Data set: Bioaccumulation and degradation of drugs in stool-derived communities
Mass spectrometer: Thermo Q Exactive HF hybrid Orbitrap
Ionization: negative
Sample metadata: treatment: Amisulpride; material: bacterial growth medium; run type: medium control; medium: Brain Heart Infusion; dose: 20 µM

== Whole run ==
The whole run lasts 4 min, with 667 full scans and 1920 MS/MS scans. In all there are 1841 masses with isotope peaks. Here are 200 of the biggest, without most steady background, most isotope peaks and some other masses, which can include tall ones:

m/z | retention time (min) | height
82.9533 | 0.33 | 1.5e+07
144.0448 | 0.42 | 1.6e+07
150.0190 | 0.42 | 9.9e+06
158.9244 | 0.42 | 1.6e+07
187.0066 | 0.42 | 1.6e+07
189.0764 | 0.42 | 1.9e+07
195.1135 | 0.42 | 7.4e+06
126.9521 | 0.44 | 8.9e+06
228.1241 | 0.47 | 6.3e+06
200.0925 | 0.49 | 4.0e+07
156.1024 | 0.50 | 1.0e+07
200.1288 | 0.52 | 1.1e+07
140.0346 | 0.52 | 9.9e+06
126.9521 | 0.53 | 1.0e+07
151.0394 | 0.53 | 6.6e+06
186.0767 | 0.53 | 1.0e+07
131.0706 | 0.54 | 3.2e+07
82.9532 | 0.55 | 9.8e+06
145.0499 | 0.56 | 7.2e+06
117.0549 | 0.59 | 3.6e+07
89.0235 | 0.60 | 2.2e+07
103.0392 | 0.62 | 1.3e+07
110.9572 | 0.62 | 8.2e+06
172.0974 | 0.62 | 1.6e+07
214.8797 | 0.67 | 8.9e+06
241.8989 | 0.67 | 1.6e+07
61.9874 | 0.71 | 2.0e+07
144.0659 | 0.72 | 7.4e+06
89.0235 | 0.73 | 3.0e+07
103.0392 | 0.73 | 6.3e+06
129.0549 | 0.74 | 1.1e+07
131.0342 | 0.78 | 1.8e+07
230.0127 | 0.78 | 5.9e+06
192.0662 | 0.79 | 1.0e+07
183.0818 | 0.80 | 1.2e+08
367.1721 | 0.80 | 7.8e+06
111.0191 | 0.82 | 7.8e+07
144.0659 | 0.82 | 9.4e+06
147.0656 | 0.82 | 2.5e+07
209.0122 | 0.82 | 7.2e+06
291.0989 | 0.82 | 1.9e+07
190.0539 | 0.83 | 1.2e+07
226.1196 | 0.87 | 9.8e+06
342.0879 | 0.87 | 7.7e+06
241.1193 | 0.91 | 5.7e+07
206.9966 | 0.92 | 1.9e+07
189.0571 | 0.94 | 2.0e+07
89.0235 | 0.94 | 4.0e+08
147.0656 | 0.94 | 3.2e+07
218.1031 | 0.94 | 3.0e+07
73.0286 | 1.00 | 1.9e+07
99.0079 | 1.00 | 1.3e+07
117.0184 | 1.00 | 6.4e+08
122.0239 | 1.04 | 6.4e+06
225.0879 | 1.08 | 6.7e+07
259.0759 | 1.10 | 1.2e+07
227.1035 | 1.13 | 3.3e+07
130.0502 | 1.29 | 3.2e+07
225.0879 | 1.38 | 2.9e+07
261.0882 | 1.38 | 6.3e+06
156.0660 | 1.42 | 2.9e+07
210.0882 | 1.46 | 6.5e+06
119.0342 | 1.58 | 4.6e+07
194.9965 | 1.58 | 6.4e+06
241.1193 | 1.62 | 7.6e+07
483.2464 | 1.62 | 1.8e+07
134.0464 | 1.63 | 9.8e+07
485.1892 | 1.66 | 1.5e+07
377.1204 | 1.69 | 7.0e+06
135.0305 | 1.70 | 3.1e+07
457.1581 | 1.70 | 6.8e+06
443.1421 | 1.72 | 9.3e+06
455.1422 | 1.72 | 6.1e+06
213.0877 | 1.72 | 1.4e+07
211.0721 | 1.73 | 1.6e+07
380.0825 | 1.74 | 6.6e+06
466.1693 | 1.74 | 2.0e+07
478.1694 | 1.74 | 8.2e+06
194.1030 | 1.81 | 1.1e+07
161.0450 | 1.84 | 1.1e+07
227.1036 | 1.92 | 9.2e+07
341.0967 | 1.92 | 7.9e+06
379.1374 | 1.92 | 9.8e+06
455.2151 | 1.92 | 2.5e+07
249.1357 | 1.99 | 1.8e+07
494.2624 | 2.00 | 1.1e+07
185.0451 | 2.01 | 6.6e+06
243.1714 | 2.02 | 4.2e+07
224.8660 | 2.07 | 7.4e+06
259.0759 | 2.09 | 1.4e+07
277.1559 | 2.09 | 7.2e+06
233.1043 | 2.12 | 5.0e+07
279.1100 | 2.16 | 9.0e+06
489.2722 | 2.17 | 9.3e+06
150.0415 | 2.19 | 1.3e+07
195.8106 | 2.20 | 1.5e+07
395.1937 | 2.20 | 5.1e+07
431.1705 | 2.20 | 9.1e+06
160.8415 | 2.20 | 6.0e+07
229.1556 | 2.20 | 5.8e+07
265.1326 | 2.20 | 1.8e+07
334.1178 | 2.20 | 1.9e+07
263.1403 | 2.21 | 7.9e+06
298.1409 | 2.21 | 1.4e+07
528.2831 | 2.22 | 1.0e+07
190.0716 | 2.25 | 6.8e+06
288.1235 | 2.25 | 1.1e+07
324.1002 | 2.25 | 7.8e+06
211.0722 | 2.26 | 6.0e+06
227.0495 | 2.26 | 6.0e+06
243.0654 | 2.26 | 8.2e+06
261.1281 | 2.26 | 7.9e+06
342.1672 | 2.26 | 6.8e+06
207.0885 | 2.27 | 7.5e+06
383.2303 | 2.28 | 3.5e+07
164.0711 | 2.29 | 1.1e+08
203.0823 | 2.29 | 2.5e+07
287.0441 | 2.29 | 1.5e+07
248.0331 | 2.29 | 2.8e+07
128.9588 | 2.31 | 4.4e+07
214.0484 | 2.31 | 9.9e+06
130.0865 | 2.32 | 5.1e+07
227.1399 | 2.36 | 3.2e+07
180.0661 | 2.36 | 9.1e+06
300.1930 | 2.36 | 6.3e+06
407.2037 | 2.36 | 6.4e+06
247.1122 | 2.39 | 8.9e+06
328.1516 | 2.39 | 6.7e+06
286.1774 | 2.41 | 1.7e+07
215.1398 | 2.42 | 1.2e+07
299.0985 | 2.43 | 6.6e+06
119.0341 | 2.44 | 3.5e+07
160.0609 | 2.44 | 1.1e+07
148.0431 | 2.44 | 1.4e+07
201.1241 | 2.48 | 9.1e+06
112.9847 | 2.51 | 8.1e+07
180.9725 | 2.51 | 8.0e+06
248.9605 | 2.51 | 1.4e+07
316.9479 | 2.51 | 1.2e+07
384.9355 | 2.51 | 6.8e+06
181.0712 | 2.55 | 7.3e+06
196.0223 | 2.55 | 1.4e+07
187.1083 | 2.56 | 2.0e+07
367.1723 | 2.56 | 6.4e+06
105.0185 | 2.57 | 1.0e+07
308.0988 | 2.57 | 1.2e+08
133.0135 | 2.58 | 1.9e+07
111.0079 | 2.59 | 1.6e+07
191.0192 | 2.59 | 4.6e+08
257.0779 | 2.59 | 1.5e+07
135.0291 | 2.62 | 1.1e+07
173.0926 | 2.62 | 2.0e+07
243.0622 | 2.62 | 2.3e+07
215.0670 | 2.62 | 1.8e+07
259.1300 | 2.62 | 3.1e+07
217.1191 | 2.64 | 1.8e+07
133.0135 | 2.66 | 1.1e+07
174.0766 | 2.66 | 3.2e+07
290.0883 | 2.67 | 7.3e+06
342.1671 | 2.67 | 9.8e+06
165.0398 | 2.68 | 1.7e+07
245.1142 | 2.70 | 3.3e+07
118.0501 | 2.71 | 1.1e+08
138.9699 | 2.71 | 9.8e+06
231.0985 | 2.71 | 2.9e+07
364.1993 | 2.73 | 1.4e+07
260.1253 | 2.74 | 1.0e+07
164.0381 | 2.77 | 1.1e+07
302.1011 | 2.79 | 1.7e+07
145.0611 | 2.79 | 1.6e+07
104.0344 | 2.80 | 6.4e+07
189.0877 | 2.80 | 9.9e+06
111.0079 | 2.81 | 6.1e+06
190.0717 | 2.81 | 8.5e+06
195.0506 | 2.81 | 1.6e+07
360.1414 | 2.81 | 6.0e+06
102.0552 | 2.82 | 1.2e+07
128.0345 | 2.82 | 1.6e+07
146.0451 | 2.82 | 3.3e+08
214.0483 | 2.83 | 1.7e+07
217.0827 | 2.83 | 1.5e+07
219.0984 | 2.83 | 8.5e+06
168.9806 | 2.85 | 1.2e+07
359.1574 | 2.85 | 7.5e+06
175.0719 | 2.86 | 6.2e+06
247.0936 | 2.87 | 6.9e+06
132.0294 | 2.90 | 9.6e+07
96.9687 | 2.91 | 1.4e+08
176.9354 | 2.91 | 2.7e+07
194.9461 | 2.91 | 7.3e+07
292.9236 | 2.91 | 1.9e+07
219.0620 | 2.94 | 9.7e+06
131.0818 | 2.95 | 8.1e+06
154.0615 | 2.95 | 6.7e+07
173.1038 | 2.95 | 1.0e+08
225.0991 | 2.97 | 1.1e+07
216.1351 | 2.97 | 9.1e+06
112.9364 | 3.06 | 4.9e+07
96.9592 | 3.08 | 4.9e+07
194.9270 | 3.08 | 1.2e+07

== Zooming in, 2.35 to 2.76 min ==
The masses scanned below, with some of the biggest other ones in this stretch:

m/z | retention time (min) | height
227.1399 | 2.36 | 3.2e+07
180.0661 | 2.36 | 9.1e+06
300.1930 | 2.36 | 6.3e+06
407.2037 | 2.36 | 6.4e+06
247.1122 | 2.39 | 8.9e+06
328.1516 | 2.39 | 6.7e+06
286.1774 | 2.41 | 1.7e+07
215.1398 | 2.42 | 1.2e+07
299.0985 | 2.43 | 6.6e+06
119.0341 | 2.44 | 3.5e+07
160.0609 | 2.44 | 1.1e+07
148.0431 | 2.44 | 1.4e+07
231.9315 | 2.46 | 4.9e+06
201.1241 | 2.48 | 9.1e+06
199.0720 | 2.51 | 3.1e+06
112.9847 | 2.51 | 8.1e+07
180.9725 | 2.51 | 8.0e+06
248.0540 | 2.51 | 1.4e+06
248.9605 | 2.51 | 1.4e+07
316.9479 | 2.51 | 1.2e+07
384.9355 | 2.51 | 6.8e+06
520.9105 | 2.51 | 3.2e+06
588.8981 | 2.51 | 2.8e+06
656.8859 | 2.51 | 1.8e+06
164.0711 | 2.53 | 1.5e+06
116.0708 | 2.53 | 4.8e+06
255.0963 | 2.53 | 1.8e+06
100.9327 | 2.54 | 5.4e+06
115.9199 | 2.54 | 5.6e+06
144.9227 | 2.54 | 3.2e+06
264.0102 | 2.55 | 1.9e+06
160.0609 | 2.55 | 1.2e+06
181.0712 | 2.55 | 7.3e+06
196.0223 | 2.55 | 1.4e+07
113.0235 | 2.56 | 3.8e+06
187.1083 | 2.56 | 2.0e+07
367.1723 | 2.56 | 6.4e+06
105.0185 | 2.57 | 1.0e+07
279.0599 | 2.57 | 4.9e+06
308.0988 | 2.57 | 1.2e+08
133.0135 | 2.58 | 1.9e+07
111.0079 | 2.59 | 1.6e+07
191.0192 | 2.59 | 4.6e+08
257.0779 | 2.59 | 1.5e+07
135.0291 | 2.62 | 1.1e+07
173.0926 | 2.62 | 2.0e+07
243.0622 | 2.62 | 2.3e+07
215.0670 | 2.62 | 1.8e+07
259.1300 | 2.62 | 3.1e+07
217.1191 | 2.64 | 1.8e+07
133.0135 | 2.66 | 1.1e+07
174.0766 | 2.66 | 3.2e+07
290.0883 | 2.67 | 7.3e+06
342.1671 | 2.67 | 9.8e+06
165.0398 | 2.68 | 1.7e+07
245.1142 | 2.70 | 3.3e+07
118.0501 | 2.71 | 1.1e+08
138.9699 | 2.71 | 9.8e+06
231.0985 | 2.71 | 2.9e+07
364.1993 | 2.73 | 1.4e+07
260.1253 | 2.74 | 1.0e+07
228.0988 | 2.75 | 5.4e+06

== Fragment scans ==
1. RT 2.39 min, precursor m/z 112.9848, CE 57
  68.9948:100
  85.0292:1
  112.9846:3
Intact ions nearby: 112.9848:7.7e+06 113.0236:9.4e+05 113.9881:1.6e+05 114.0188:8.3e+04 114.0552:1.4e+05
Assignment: Likely Trifluoroacetic acid, O=C(O)C(F)(F)F (C2HF3O2, [M-H]-). (p = 0.82). Likely class: Carboxylic acids and derivatives.
Peak formulas, by exact mass: 68.9948 CF3- loss of CO2; 112.9846 C2F3O2- (precursor)
Candidates for C2HF3O2 [M-H]-, with the chance of each: Trifluoroacetic acid, O=C(O)C(F)(F)F 0.82; not listed 0.18

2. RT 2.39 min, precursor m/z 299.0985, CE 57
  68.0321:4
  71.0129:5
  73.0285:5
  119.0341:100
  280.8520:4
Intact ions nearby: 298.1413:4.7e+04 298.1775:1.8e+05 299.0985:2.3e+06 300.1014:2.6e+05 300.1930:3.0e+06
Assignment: Neutral losses: C6H12O6 to 119.0341. Ranked ion formulas (unconfirmed): C10H19O10- 0.72; C11H15N4O6- 0.27. Assuming C10H19O10-: peaks explained: 119.0341 C4H7O4-, 73.0285 C3H5O2-, 71.0129 C3H3O2-. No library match.

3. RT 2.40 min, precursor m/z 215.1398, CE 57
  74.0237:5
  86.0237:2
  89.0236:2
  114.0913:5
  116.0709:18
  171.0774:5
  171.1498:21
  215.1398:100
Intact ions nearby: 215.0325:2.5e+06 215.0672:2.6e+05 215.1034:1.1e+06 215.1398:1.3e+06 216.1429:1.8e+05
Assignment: Tentatively Valylvaline, CC(C)C(N)C(=O)NC(C(=O)O)C(C)C or a related isomer (C10H20N2O3, [M-H]-). (p = 0.54) Likely class: Carboxylic acids and derivatives. The spectrum may be mixed.
Peak formulas, by exact mass: 74.0237 C2H4NO2-; 86.0237 C3H4NO2-; 89.0236 C3H5O3-; 114.0913 C6H12NO-; 116.0709 C5H10NO2- loss of C5H9NO; 171.0774 C7H11N2O3- loss of C3H8; 171.1498 C9H19N2O- loss of CO2; 215.1398 C10H19N2O3- (precursor)

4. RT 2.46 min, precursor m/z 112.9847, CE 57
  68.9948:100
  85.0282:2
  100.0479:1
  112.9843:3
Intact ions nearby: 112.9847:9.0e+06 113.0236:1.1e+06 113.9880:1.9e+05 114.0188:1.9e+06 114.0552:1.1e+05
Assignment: Tentatively Trifluoroacetic acid, O=C(O)C(F)(F)F (C2HF3O2, [M-H]-). (p = 0.60).
Peak formulas, by exact mass: 68.9948 CF3- loss of CO2; 112.9843 C2F3O2- (precursor)
Candidates for C2HF3O2 [M-H]-, with the chance of each: Trifluoroacetic acid, O=C(O)C(F)(F)F 0.60; not listed 0.40

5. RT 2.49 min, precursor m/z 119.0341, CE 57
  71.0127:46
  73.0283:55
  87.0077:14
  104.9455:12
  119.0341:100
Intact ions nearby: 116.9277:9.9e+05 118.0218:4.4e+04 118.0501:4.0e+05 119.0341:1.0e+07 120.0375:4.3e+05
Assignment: Composition C4H7O4-; not identified further. (p = 0.92).
Peak formulas, by exact mass: 71.0127 C3H3O2- loss of CH4O2; 73.0283 C3H5O2- loss of CH2O2; 87.0077 C3H3O3- loss of CH4O; 119.0341 C4H7O4- (precursor)

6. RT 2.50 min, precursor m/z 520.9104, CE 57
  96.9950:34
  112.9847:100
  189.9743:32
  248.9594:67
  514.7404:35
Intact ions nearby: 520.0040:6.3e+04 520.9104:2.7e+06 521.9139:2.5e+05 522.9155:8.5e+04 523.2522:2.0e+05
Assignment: Reads as inorganic or metal-containing ion. (p = 0.65)

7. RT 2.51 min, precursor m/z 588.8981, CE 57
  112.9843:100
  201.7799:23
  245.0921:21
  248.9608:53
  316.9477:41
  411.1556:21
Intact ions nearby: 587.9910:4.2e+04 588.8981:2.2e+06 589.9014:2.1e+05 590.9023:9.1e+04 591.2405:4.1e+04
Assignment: Reads as inorganic or metal-containing ion. (p = 0.80)

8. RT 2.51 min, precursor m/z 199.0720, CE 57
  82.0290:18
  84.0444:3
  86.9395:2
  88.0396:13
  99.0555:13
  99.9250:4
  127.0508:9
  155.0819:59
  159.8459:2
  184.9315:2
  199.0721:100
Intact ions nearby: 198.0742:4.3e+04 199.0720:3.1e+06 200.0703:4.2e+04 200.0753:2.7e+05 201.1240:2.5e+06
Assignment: Likely 2-[[(2S)-5-oxopyrrolidine-2-carbonyl]amino]propanoic acid, CC(NC(=O)C1CCC(=O)N1)C(=O)O or a close isomer (C8H12N2O4, [M-H]-). (p = 0.73). Likely class: Carboxylic acids and derivatives.
Peak formulas, by exact mass: 82.0290 C4H4NO-; 84.0444 C4H6NO-; 88.0396 C3H6NO2-; 99.0555 C4H7N2O-; 127.0508 C5H7N2O2- loss of C3H4O2; 155.0819 C7H11N2O2- loss of CO2; 199.0721 C8H11N2O4- (precursor)

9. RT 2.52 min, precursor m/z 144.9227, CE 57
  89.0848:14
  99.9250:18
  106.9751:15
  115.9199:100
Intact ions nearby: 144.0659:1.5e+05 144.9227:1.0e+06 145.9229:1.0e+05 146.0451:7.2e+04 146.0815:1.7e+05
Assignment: Reads as inorganic or metal-containing ion. (p = 0.65)

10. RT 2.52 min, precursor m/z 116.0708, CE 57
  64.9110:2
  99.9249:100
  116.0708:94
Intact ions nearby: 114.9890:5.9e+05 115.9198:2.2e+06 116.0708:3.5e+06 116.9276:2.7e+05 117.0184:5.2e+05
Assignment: Tentative composition C5H10NO2-. This scan alone may not settle the call.

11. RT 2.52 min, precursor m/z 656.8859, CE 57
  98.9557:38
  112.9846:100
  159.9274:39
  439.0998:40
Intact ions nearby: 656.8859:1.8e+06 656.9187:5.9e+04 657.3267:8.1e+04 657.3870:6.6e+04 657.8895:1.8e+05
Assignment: Reads as inorganic or metal-containing ion. (p = 0.65)

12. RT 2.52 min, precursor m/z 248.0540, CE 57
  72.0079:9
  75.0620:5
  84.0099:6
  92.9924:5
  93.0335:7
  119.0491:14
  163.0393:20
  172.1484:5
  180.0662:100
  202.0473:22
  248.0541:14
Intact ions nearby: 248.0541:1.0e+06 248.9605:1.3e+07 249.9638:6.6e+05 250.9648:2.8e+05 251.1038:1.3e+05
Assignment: Tentative composition C10H11NNaO5-. Another ion of the same compound would help confirm this. (p = 0.65).
Peak formulas, by exact mass: 72.0079 C2H2NO2-; 84.0099 C3H2NO2-; 93.0335 C6H5O-; 119.0491 C8H7O-; 163.0393 C9H7O3- loss of CH4NNaO2; 180.0662 C9H10NO3- loss of CHNaO2; 202.0473 C9H9NNaO3- loss of CH2O2; 248.0541 C10H11NNaO5- (precursor)

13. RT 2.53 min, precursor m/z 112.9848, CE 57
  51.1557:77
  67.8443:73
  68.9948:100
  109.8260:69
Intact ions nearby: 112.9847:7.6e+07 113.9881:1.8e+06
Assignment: Composition C2F3O2-; not identified further. This scan alone may not settle the call. Some main peaks are unassigned, so the spectrum may be mixed.

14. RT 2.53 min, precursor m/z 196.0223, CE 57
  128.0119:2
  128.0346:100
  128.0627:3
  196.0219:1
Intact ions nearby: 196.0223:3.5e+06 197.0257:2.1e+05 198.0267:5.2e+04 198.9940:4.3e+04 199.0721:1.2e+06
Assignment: Likely formula C5H7NO3 ([M-H+HCOONa]-, ion C6H7NNaO5-). Another ion of the same compound would help confirm this. (p = 0.73).
Peak formulas, by exact mass: 128.0346 C5H6NO3- loss of CHNaO2; 196.0219 C6H7NNaO5- (precursor)

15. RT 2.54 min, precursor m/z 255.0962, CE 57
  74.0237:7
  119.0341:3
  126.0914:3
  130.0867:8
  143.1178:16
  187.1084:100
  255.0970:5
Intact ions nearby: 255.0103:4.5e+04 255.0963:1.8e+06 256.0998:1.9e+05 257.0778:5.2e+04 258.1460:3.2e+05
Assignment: Likely formula C8H16N2O3 ([M-H+HCOONa]-, ion C9H16N2NaO5-). (p = 0.85). Likely class: Carboxylic acids and derivatives. Another ion of the same compound would help confirm this.
Peak formulas, by exact mass: 74.0237 C2H4NO2-; 130.0867 C6H12NO2-; 143.1178 C7H15N2O-; 187.1084 C8H15N2O3- loss of CHNaO2; 255.0970 C9H16N2NaO5- (precursor)

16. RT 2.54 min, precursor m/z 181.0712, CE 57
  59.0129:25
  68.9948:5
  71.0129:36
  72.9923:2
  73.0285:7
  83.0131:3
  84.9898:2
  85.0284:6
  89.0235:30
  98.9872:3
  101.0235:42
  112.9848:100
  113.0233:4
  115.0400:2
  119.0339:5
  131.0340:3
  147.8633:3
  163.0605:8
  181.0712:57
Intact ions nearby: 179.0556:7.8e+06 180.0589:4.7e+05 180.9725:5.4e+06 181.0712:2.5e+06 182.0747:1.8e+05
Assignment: Likely Mannitol, OCC(O)C(O)C(O)C(O)CO or a close isomer (C6H14O6, [M-H]-). (p = 0.88) Likely class: Organooxygen compounds. The spectrum may be mixed.
Peak formulas, by exact mass: 59.0129 C2H3O2-; 71.0129 C3H3O2-; 73.0285 C3H5O2-; 85.0284 C4H5O2-; 89.0235 C3H5O3- loss of C3H8O3; 101.0235 C4H5O3-; 119.0339 C4H7O4- loss of C2H6O2; 163.0605 C6H11O5- loss of H2O; 181.0712 C6H13O6- (precursor)

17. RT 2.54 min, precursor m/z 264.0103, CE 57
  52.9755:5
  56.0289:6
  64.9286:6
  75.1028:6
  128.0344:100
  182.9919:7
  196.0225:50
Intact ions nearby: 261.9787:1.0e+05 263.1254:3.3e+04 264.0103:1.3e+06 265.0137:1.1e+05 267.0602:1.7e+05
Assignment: Ranked ion formulas (unconfirmed): C8H11NO5PS- 0.46. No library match.

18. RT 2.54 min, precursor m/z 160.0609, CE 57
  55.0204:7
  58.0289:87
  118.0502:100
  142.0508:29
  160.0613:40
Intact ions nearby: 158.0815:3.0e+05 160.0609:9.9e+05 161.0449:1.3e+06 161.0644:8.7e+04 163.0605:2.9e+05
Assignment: Likely formula C6H11NO4 ([M-H]-, ion C6H10NO4-). (p = 0.99). Likely class: Carboxylic acids and derivatives.
Peak formulas, by exact mass: 58.0289 C2H4NO-; 118.0502 C4H8NO3- loss of C2H2O; 142.0508 C6H8NO3- loss of H2O; 160.0613 C6H10NO4- (precursor)
Candidates for C6H11NO4 [M-H]-, with the chance of each: 2-acetamido-4-hydroxybutanoic acid, CC(=O)NC(CCO)C(=O)O 0.25; not listed 0.75

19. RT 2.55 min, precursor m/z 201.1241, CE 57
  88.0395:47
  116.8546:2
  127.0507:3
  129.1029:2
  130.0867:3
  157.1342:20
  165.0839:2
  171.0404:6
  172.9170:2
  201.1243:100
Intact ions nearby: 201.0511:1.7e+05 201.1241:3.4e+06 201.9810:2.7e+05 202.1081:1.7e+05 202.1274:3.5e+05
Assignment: Likely Ala-Leu, CC(C)CC(NC(=O)C(C)N)C(=O)O or a close isomer (C9H18N2O3, [M-H]-). (p = 0.75). Likely class: Carboxylic acids and derivatives.
Peak formulas, by exact mass: 88.0395 C3H6NO2-; 127.0507 C5H7N2O2- loss of C4H10O; 130.0867 C6H12NO2- loss of C3H5NO; 157.1342 C8H17N2O- loss of CO2; 201.1243 C9H17N2O3- (precursor)

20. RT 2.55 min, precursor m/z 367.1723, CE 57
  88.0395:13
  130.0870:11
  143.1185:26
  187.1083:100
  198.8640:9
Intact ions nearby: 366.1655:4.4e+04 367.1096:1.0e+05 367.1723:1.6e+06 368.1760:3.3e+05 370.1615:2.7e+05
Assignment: Neutral losses: C6H12O6 to 187.1083. Ranked ion formulas (unconfirmed): C14H27N2O9- 0.37. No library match.

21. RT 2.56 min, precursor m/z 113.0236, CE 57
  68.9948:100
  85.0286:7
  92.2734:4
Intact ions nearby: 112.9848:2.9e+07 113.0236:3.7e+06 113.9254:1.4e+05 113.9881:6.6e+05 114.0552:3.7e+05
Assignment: Composition C5H5O3-; not identified further. May be an in-source fragment. Some main peaks are unassigned, so the spectrum may be mixed. The spectrum may be mixed.

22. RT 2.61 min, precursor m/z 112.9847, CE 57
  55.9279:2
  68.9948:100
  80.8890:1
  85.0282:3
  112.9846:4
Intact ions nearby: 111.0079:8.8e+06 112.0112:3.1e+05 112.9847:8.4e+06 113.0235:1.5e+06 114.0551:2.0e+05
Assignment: Tentatively Trifluoroacetic acid, O=C(O)C(F)(F)F (C2HF3O2, [M-H]-). (p = 0.60).
Peak formulas, by exact mass: 68.9948 CF3- loss of CO2; 112.9846 C2F3O2- (precursor)
Candidates for C2HF3O2 [M-H]-, with the chance of each: Trifluoroacetic acid, O=C(O)C(F)(F)F 0.60; not listed 0.40

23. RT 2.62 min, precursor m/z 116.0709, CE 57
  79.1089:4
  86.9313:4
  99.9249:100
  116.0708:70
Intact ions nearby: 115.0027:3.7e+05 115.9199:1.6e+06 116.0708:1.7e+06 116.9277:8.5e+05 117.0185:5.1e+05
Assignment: Composition C5H10NO2-; not identified further. This scan alone may not settle the call. The spectrum may be mixed.

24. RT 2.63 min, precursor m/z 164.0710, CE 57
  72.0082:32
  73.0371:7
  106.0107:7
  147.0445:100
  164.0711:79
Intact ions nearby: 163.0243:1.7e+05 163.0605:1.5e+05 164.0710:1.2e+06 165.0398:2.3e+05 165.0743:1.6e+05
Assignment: Likely formula C9H11NO2 ([M-H]-, ion C9H10NO2-). (p = 0.95).
Peak formulas, by exact mass: 72.0082 C2H2NO2- loss of C7H8; 147.0445 C9H7O2- loss of NH3; 164.0711 C9H10NO2- (precursor)
Candidates for C9H11NO2 [M-H]-, with the chance of each: Phenylalanine, NC(Cc1ccccc1)C(=O)O 0.16; not listed 0.84

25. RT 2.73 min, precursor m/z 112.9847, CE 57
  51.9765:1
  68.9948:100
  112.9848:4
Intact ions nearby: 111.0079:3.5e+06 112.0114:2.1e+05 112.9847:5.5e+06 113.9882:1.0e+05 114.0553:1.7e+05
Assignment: Likely Trifluoroacetic acid, O=C(O)C(F)(F)F (C2HF3O2, [M-H]-). (p = 0.78). Likely class: Carboxylic acids and derivatives. This scan alone may not settle the call.
Peak formulas, by exact mass: 68.9948 CF3- loss of CO2; 112.9848 C2F3O2- (precursor)
Candidates for C2HF3O2 [M-H]-, with the chance of each: Trifluoroacetic acid, O=C(O)C(F)(F)F 0.78; not listed 0.22

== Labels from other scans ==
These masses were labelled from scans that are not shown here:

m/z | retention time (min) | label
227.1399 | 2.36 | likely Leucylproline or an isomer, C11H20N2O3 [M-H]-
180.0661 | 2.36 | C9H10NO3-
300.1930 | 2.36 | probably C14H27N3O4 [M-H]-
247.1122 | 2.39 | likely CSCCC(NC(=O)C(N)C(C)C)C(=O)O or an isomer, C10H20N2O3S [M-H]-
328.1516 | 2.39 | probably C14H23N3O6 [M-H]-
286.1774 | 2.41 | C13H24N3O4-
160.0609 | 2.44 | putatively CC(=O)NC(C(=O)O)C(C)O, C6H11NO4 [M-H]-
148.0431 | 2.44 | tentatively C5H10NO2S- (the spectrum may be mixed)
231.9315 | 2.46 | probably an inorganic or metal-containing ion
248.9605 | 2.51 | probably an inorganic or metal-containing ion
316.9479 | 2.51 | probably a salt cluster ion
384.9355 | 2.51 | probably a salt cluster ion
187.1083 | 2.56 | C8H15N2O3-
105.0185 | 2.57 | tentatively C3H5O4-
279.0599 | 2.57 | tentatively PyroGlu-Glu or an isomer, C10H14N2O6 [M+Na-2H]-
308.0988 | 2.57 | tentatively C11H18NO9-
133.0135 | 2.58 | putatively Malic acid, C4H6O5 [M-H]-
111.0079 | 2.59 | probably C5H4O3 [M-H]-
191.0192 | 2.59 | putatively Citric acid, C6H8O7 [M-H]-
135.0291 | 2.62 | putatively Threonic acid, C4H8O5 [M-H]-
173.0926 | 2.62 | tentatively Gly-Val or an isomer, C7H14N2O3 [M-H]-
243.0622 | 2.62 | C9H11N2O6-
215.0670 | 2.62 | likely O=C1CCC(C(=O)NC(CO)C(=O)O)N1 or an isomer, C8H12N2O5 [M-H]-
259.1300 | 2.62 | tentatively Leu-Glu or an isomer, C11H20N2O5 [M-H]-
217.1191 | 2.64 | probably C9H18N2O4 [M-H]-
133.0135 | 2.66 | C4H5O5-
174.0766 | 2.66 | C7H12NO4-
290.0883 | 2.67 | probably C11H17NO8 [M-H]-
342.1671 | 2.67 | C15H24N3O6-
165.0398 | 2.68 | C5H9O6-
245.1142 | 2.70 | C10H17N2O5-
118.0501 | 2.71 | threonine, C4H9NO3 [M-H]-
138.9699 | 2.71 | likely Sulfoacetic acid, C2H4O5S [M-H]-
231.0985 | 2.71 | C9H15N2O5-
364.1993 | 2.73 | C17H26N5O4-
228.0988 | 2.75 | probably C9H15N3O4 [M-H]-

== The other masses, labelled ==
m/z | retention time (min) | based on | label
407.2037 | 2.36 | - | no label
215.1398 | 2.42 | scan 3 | tentatively Valylvaline or an isomer, C10H20N2O3 [M-H]- (the spectrum may be mixed)
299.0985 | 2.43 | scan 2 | no label
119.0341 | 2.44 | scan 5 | C4H7O4-
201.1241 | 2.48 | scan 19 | likely Ala-Leu or an isomer, C9H18N2O3 [M-H]-
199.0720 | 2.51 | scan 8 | likely 2-[[(2S)-5-oxopyrrolidine-2-carbonyl]amino]propanoic acid or an isomer, C8H12N2O4 [M-H]-
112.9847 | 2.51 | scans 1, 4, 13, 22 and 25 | likely Trifluoroacetic acid, C2HF3O2 [M-H]-, usually a lab contaminant
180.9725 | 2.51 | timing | probably [M-H+HCOONa]- of the molecule that gives 112.9847 (likely Trifluoroacetic acid), usually a lab contaminant
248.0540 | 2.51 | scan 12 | tentatively C10H11NNaO5-
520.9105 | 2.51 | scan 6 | probably an inorganic or metal-containing ion
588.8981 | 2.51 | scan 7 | probably an inorganic or metal-containing ion
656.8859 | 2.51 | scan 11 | probably an inorganic or metal-containing ion
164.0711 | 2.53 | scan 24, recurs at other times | probably C9H11NO2 [M-H]- (perhaps background, or a peak's tail)
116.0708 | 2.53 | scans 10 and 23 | tentatively C5H10NO2-
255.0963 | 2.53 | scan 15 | probably C8H16N2O3 [M-H+HCOONa]-
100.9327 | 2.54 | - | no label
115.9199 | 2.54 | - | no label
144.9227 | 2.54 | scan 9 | probably an inorganic or metal-containing ion
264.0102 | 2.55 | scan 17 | no label
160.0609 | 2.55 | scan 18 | probably C6H11NO4 [M-H]-
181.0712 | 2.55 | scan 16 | likely Mannitol or an isomer, C6H14O6 [M-H]- (the spectrum may be mixed)
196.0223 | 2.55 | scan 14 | probably C5H7NO3 [M-H+HCOONa]-
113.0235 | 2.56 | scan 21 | probably C5H5O3- (the spectrum may be mixed)
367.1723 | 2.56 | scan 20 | no label
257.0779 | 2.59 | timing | probably [M-H]- of the molecule that gives 279.0599 (tentatively PyroGlu-Glu or an isomer)
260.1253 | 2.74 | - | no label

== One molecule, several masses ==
- At 2.51 min, 2 masses probably come from one molecule, likely Trifluoroacetic acid (C2HF3O2), usually a lab contaminant: 112.9847 [M-H]- and 180.9725 [M-H+HCOONa]-.
- At 2.57 min, 2 masses probably come from one molecule, tentatively PyroGlu-Glu or an isomer (C10H14N2O6): 279.0599 [M+Na-2H]- and 257.0779 [M-H]-.